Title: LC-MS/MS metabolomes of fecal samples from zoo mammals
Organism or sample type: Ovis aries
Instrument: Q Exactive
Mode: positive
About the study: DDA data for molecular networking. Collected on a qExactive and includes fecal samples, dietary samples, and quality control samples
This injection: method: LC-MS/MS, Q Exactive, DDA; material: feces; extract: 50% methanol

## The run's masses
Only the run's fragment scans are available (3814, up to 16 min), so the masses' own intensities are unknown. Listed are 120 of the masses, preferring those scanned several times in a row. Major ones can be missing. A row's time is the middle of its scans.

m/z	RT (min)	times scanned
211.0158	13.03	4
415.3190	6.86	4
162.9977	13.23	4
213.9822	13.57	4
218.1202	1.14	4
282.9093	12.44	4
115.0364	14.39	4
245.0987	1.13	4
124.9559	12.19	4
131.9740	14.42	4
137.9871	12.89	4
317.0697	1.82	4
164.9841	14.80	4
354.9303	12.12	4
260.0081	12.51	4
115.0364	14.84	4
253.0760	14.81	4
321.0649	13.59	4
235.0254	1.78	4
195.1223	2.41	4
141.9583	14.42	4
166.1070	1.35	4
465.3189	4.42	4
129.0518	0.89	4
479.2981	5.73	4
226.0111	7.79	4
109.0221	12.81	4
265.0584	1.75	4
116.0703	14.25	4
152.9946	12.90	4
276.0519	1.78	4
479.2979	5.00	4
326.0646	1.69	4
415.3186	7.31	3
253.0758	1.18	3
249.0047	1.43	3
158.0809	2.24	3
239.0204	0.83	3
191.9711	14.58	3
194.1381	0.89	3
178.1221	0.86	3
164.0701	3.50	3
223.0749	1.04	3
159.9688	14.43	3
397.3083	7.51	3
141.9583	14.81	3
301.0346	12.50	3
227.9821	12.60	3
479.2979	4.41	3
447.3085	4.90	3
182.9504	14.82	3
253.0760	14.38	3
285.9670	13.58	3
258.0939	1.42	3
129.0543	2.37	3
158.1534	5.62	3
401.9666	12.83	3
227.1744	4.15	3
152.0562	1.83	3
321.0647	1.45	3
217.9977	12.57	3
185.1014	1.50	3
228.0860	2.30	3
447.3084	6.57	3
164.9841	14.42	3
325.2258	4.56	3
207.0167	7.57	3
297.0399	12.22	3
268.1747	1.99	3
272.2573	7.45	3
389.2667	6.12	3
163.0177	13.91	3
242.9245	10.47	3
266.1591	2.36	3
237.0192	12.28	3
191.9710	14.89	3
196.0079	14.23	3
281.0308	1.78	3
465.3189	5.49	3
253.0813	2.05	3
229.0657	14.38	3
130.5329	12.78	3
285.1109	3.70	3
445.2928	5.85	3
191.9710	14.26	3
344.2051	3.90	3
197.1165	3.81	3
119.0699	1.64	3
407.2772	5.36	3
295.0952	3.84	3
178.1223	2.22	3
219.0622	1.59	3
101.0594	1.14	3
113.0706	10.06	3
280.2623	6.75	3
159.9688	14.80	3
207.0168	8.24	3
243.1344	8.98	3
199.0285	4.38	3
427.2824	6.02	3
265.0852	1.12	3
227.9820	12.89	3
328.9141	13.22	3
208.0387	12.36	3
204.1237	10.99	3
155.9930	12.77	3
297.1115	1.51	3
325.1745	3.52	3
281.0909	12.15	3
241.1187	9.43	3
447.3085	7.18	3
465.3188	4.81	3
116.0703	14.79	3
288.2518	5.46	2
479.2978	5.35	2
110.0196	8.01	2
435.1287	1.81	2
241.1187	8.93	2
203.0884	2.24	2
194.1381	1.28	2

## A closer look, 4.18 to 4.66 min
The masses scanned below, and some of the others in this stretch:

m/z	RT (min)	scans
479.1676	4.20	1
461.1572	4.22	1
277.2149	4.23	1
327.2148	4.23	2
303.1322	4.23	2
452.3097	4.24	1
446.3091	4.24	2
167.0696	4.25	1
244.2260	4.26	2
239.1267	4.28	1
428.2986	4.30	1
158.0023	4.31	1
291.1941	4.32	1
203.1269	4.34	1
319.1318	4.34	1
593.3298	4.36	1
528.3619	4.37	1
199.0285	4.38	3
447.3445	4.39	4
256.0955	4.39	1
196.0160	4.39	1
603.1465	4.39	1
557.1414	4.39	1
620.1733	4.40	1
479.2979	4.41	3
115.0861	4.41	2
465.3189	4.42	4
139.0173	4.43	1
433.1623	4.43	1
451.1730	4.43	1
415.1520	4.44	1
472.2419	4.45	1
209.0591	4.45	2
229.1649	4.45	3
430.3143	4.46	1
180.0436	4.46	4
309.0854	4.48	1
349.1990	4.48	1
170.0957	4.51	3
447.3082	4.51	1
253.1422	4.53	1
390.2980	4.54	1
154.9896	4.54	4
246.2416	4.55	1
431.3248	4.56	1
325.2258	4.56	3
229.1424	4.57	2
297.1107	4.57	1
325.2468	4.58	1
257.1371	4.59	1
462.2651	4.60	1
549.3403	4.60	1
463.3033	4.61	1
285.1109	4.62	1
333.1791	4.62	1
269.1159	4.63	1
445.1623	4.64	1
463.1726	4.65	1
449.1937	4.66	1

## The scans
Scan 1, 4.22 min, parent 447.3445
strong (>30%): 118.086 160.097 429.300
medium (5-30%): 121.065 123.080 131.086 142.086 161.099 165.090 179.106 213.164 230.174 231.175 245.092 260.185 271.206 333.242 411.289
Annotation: Tentative composition C28H47O4+. This scan alone may not settle the call. Some main peaks are unassigned, so the spectrum may be mixed.

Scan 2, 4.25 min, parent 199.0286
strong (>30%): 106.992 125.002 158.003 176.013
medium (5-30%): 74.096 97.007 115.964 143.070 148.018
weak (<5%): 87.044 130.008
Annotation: No confident formula. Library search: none.

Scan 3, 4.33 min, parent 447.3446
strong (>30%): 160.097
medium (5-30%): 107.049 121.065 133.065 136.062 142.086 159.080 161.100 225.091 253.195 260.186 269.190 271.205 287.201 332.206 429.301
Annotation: Tentative composition C28H47O4+. This scan alone may not settle the call. Some main peaks are unassigned, so the spectrum may be mixed.

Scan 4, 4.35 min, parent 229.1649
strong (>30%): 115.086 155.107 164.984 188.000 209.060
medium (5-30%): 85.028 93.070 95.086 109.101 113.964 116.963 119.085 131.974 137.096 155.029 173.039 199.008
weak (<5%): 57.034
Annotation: Ion formula C10H21N4O2+; adduct and structure open. This scan alone may not settle the call. Some main peaks are unassigned, so the spectrum may be mixed.

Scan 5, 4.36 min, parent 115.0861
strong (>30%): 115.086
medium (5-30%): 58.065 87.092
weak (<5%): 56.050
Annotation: Tentatively 1,3-Dimethyl-2-imidazolidinone, CN1CCN(C)C1=O (C5H10N2O, [M+H]+).
Peak assignments:
56.050 C3H6N+
58.065 C3H8N+
87.092 C4H11N2+
115.086 C5H11N2O+ (precursor)
Possible structures for C5H10N2O [M+H]+ (probability):
1,3-Dimethyl-2-imidazolidinone, CN1CCN(C)C1=O 68%
1-methylpiperazin-2-one, CN1CCNCC1=O 7%
none of these 25%

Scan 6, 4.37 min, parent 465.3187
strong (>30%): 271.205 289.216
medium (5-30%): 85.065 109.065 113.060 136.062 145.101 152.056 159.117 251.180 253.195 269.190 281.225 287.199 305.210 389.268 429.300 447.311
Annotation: Likely formula C27H44O6 ([M+H]+, ion C27H45O6+). Likely class: Steroids and steroid derivatives.
Peak assignments:
85.065 C5H9O+
109.065 C7H9O+
113.060 C6H9O2+
145.101 C11H13+
159.117 C12H15+
251.180 C19H23+
253.195 C19H25+
271.205 C19H27O+
287.199 C19H27O2+
289.216 C19H29O2+
389.268 C24H37O4+
429.300 C27H41O4+
447.311 C27H43O5+

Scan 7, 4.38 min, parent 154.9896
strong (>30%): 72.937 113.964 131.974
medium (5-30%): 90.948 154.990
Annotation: Likely inorganic or metal-containing ion.

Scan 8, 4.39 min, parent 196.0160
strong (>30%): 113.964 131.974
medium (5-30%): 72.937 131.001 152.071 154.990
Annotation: Likely iron adduct ion: FeC6H10N3O+.

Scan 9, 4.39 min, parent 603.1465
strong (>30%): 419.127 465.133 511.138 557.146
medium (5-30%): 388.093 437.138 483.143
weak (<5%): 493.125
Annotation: Candidate ion formulas, none certain: C32H27O12+ 0.78. The first would be C32H26O12 as [M+H]+. Under C32H27O12+: fragment formulas: 557.146 C31H25O10+, 511.138 C30H23O8+, 483.143 C29H23O7+, 465.133 C29H21O6+, 437.138 C28H21O5+, 419.127 C28H19O4+. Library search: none.

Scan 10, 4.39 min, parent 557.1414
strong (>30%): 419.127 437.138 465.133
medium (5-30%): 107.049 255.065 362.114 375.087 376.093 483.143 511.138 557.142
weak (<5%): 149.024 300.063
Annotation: Tentative composition C31H25O10+.
Peak assignments:
107.049 C7H7O+
149.024 C8H5O3+
255.065 C15H11O4+
375.087 C22H15O6+
419.127 C28H19O4+
437.138 C28H21O5+
465.133 C29H21O6+
483.143 C29H23O7+
511.138 C30H23O8+
557.142 C31H25O10+ (precursor)

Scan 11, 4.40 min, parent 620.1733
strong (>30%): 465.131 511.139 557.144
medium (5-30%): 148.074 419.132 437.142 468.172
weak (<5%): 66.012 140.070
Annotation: Formula C32H20F3N9O2 ([M+H]+), rings plus double bonds: 26. No structure assigned.
Peak assignments:
140.070 C7H10NO2+
419.132 C23H17F2N4O2+
437.142 C26H18FN4O2+
465.131 C28H16F3N4+
511.139 C29H18F3N4O2+
557.144 C31H16F3N8+

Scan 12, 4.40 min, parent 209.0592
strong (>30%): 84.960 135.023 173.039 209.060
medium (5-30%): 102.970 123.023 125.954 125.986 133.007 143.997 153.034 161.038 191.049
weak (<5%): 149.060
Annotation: Likely calcium adduct ion: CaC8H13N2O2+. This scan alone may not settle the call.

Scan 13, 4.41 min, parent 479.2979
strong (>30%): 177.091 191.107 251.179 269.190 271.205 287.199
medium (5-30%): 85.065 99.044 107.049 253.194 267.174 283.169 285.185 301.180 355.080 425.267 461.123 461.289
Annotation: Likely formula C27H42O7 ([M+H]+, ion C27H43O7+).
Peak assignments:
85.065 C5H9O+
99.044 C5H7O2+
107.049 C7H7O+
177.091 C11H13O2+
191.107 C12H15O2+
251.179 C19H23+
253.194 C19H25+
269.190 C19H25O+
271.205 C19H27O+
285.185 C19H25O2+
287.199 C19H27O2+
301.180 C19H25O3+
425.267 C27H37O4+
461.289 C27H41O6+

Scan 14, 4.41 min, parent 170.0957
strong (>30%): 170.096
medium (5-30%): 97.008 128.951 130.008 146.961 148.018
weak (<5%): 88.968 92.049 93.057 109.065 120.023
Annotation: Tentative composition C12H12N+.

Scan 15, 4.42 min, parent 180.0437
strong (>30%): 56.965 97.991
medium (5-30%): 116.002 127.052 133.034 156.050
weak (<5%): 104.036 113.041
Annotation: Likely calcium adduct ion: CaC6H10N3O+.

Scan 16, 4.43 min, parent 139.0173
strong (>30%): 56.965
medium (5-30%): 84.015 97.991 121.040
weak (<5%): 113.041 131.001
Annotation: Likely calcium adduct ion: CaC4H7N2O+.

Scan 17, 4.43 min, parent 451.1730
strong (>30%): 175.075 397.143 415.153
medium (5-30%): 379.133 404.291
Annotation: Tentative composition C26H27O7+. Another ion of the same compound would help confirm this.
Peak assignments:
175.075 C11H11O2+
379.133 C26H19O3+
397.143 C26H21O4+
415.153 C26H23O5+

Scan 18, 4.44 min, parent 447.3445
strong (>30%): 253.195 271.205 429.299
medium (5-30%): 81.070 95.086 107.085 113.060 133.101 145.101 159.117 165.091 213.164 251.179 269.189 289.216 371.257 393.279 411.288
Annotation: Tentative composition C28H47O4+.
Peak assignments:
81.070 C6H9+
95.086 C7H11+
107.085 C8H11+
113.060 C6H9O2+
133.101 C10H13+
145.101 C11H13+
159.117 C12H15+
165.091 C10H13O2+
213.164 C16H21+
271.205 C19H27O+
289.216 C19H29O2+

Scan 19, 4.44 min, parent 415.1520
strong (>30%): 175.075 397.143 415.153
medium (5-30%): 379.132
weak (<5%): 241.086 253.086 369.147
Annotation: Tentative composition C26H23O5+.
Peak assignments:
175.075 C11H11O2+
241.086 C15H13O3+
253.086 C16H13O3+
369.147 C25H21O3+
379.132 C26H19O3+
397.143 C26H21O4+
415.153 C26H23O5+ (precursor)

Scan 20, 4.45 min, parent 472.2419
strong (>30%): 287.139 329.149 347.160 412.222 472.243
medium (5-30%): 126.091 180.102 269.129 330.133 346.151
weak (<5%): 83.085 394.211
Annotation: Likely formula C25H33N3O6 ([M+H]+, ion C25H34N3O6+). Likely class: Tetrapyrroles and derivatives.
Peak assignments:
83.085 C6H11+
126.091 C7H12NO+
180.102 C10H14NO2+
269.129 C16H17N2O2+
287.139 C16H19N2O3+
329.149 C18H21N2O4+
330.133 C18H20NO5+
347.160 C18H23N2O5+
394.211 C23H28N3O3+
412.222 C23H30N3O4+
472.243 C25H34N3O6+ (precursor)

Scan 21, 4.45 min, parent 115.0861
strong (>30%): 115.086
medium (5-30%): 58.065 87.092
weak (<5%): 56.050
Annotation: Tentatively 1,3-Dimethyl-2-imidazolidinone, CN1CCN(C)C1=O (C5H10N2O, [M+H]+).
Peak assignments:
56.050 C3H6N+
58.065 C3H8N+
87.092 C4H11N2+
115.086 C5H11N2O+ (precursor)
Possible structures for C5H10N2O [M+H]+ (probability):
1,3-Dimethyl-2-imidazolidinone, CN1CCN(C)C1=O 68%
1-methylpiperazin-2-one, CN1CCNCC1=O 7%
none of these 25%

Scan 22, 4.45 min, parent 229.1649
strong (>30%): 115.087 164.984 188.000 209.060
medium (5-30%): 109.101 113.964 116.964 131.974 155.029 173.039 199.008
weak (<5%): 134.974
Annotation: Ion formula C10H21N4O2+; adduct and structure open. This scan alone may not settle the call. Some main peaks are unassigned, so the spectrum may be mixed.

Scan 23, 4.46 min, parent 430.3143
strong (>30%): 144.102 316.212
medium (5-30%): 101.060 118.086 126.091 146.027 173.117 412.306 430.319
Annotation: Probably CAR 16:1;O2, C23H43NO6, as [M+H]+. This scan alone may not settle the call.
Peak assignments:
101.060 C5H9O2+
118.086 C5H12NO2+
126.091 C7H12NO+
144.102 C7H14NO2+
173.117 C9H17O3+
316.212 C16H30NO5+
412.306 C23H42NO5+
430.319 C23H44NO6+ (precursor)

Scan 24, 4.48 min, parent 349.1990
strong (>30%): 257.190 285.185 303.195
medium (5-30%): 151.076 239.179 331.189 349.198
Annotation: Likely formula C20H28O5 ([M+H]+, ion C20H29O5+).
Peak assignments:
151.076 C9H11O2+
239.179 C18H23+
257.190 C18H25O+
285.185 C19H25O2+
303.195 C19H27O3+
331.189 C20H27O4+
349.198 C20H29O5+ (precursor)
Possible structures for C20H28O5 [M+H]+ (probability):
Gibberellin A53, C=C1CC23CC1(O)CCC2C1(C)CCCC(C)(C(=O)O)C1C3C(=O)O 14%
C=C1C(=O)OC23CCC4C(C)(C(=O)O)CCCC4(C)C2CCC1(O)C3 9%
none of these 77%

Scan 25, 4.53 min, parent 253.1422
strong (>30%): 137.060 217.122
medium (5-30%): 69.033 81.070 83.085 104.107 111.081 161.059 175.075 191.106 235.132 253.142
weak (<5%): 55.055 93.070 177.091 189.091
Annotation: Likely formula C14H20O4 ([M+H]+, ion C14H21O4+).
Peak assignments:
55.055 C4H7+
69.033 C4H5O+
81.070 C6H9+
83.085 C6H11+
93.070 C7H9+
111.081 C7H11O+
137.060 C8H9O2+
175.075 C11H11O2+
177.091 C11H13O2+
189.091 C12H13O2+
191.106 C12H15O2+
217.122 C14H17O2+
235.132 C14H19O3+
253.142 C14H21O4+ (precursor)
Possible structures for C14H20O4 [M+H]+ (probability):
7-(3-hydroxy-5-methoxyphenyl)heptanoic acid, COc1cc(O)cc(CCCCCCC(=O)O)c1 16%
none of these 84%

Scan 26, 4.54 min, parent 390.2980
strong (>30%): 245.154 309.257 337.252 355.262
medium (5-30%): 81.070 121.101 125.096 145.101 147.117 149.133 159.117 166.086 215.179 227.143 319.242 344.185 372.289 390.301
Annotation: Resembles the [M+H]+ spectrum of 12-Ketolithocholic acid (CC(CCC(=O)O)C1CCC2C3CCC4CC(O)CCC4(C)C3CC(=O)C12C, m/z 391.2843); the precursor differs by +HN -O. Formula C24H39NO3, [M+H]+. Reads as O replaced by NH (such as acid to amide). The formula is firmer than the structure.
Peak assignments:
81.070 C6H9+
121.101 C9H13+
145.101 C11H13+
147.117 C11H15+
149.133 C11H17+
159.117 C12H15+
215.179 C16H23+
245.154 C16H21O2+
309.257 C23H33+
319.242 C24H31+
337.252 C24H33O+
355.262 C24H35O2+
372.289 C24H38NO2+
390.301 C24H40NO3+ (precursor)

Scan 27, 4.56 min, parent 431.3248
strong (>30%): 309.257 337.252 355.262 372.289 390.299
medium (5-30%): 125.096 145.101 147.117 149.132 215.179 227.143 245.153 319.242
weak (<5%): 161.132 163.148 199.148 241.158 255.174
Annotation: Tentative composition C26H43N2O3+. Another ion of the same compound would help confirm this.
Peak assignments:
125.096 C8H13O+
145.101 C11H13+
147.117 C11H15+
149.132 C11H17+
161.132 C12H17+
163.148 C12H19+
199.148 C15H19+
215.179 C16H23+
227.143 C16H19O+
241.158 C17H21O+
245.153 C16H21O2+
255.174 C18H23O+
309.257 C23H33+
319.242 C24H31+
337.252 C24H33O+
355.262 C24H35O2+
372.289 C24H38NO2+
390.299 C24H40NO3+

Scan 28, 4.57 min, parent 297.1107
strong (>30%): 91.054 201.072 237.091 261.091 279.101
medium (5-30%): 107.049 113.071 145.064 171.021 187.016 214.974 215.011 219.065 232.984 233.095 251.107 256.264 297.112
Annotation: Ion formula C18H17O4+; adduct and structure open.
Peak assignments:
91.054 C7H7+
107.049 C7H7O+
145.064 C10H9O+
219.065 C12H11O4+
233.095 C17H13O+
237.091 C16H13O2+
251.107 C17H15O2+
261.091 C18H13O2+
279.101 C18H15O3+
297.112 C18H17O4+ (precursor)

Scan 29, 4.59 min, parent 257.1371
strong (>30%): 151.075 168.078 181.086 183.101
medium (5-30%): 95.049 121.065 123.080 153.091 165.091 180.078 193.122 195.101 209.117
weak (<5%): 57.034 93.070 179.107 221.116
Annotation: Likely formula C13H20O5 ([M+H]+, ion C13H21O5+).
Peak assignments:
57.034 C3H5O+
93.070 C7H9+
95.049 C6H7O+
121.065 C8H9O+
123.080 C8H11O+
151.075 C9H11O2+
153.091 C9H13O2+
165.091 C10H13O2+
168.078 C9H12O3+•
179.107 C11H15O2+
180.078 C10H12O3+•
181.086 C10H13O3+
183.101 C10H15O3+
193.122 C12H17O2+
195.101 C11H15O3+
209.117 C12H17O3+

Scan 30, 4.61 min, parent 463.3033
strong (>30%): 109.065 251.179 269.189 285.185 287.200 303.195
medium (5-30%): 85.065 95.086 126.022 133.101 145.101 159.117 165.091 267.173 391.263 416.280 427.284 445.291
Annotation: Ion formula C27H43O6+; adduct and structure open.
Peak assignments:
85.065 C5H9O+
95.086 C7H11+
109.065 C7H9O+
133.101 C10H13+
145.101 C11H13+
159.117 C12H15+
165.091 C10H13O2+
251.179 C19H23+
269.189 C19H25O+
285.185 C19H25O2+
287.200 C19H27O2+
303.195 C19H27O3+
391.263 C27H35O2+
427.284 C27H39O4+

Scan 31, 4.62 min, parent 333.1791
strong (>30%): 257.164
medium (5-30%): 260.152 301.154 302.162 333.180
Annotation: Likely formula C18H24N2O4 ([M+H]+, ion C18H25N2O4+).
Peak assignments:
257.164 C16H21N2O+
301.154 C17H21N2O3+
302.162 C17H22N2O3+•
333.180 C18H25N2O4+ (precursor)

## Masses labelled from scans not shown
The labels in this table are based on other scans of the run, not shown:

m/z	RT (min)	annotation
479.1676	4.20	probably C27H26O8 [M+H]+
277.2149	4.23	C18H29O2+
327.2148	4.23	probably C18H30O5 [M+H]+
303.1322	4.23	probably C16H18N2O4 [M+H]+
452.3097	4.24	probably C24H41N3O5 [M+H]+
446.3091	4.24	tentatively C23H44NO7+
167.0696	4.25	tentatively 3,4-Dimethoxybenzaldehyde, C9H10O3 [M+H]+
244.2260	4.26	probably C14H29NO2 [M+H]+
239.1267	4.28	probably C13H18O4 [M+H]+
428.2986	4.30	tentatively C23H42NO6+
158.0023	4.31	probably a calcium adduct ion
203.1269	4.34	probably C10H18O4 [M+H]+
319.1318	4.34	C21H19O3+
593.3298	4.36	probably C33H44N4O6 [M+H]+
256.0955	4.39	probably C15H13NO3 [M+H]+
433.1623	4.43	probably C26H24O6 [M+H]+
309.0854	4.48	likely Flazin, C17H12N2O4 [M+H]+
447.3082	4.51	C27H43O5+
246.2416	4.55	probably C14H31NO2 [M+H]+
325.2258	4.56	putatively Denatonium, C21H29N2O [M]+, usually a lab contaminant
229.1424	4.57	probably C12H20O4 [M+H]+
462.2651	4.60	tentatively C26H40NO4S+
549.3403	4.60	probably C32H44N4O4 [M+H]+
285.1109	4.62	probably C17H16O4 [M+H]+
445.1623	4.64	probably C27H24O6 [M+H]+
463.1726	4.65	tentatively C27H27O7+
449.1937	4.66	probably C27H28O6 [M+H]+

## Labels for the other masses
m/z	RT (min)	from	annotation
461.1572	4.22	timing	probably [M+H-H2O]+ of the molecule that gives 479.1676 (C27H26O8)
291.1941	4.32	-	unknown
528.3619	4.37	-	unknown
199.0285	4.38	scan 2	unknown
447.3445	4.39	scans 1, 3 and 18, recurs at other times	tentatively C28H47O4+ (the spectrum may be mixed) (perhaps background, or a peak's tail)
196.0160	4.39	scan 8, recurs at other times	probably an iron adduct ion (perhaps background, or a peak's tail)
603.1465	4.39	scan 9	unknown
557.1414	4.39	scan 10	tentatively C31H25O10+
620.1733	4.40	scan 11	probably C32H20F3N9O2 [M+H]+
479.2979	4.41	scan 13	probably C27H42O7 [M+H]+
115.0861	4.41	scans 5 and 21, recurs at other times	tentatively 1,3-Dimethyl-2-imidazolidinone, C5H10N2O [M+H]+ (perhaps background, or a peak's tail)
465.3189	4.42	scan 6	probably C27H44O6 [M+H]+
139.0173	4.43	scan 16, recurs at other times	probably a calcium adduct ion (perhaps background, or a peak's tail)
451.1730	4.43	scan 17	tentatively C26H27O7+
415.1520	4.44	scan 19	tentatively C26H23O5+
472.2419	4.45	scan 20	probably C25H33N3O6 [M+H]+
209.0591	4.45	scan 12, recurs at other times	probably a calcium adduct ion (perhaps background, or a peak's tail)
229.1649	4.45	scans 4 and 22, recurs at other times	probably C10H21N4O2+ (the spectrum may be mixed) (perhaps background, or a peak's tail)
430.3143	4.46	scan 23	likely CAR 16:1;O2, C23H43NO6 [M+H]+
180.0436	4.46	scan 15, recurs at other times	probably a calcium adduct ion (perhaps background, or a peak's tail)
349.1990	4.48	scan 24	probably C20H28O5 [M+H]+
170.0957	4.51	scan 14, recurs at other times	tentatively C12H12N+ (perhaps background, or a peak's tail)
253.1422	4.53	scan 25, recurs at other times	probably C14H20O4 [M+H]+ (perhaps background, or a peak's tail)
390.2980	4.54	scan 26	probably C24H39NO3 [M+H]+
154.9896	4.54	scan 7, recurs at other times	probably an inorganic or metal-containing ion (perhaps background, or a peak's tail)
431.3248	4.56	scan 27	tentatively C26H43N2O3+
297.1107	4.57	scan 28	C18H17O4+
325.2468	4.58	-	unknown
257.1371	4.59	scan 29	probably C13H20O5 [M+H]+
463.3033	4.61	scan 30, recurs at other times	C27H43O6+ (perhaps background, or a peak's tail)
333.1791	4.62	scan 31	probably C18H24N2O4 [M+H]+
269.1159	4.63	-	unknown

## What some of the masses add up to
- At 4.20 min, 2 masses probably come from one molecule, C27H26O8: 479.1676 [M+H]+ and 461.1572 [M+H-H2O]+.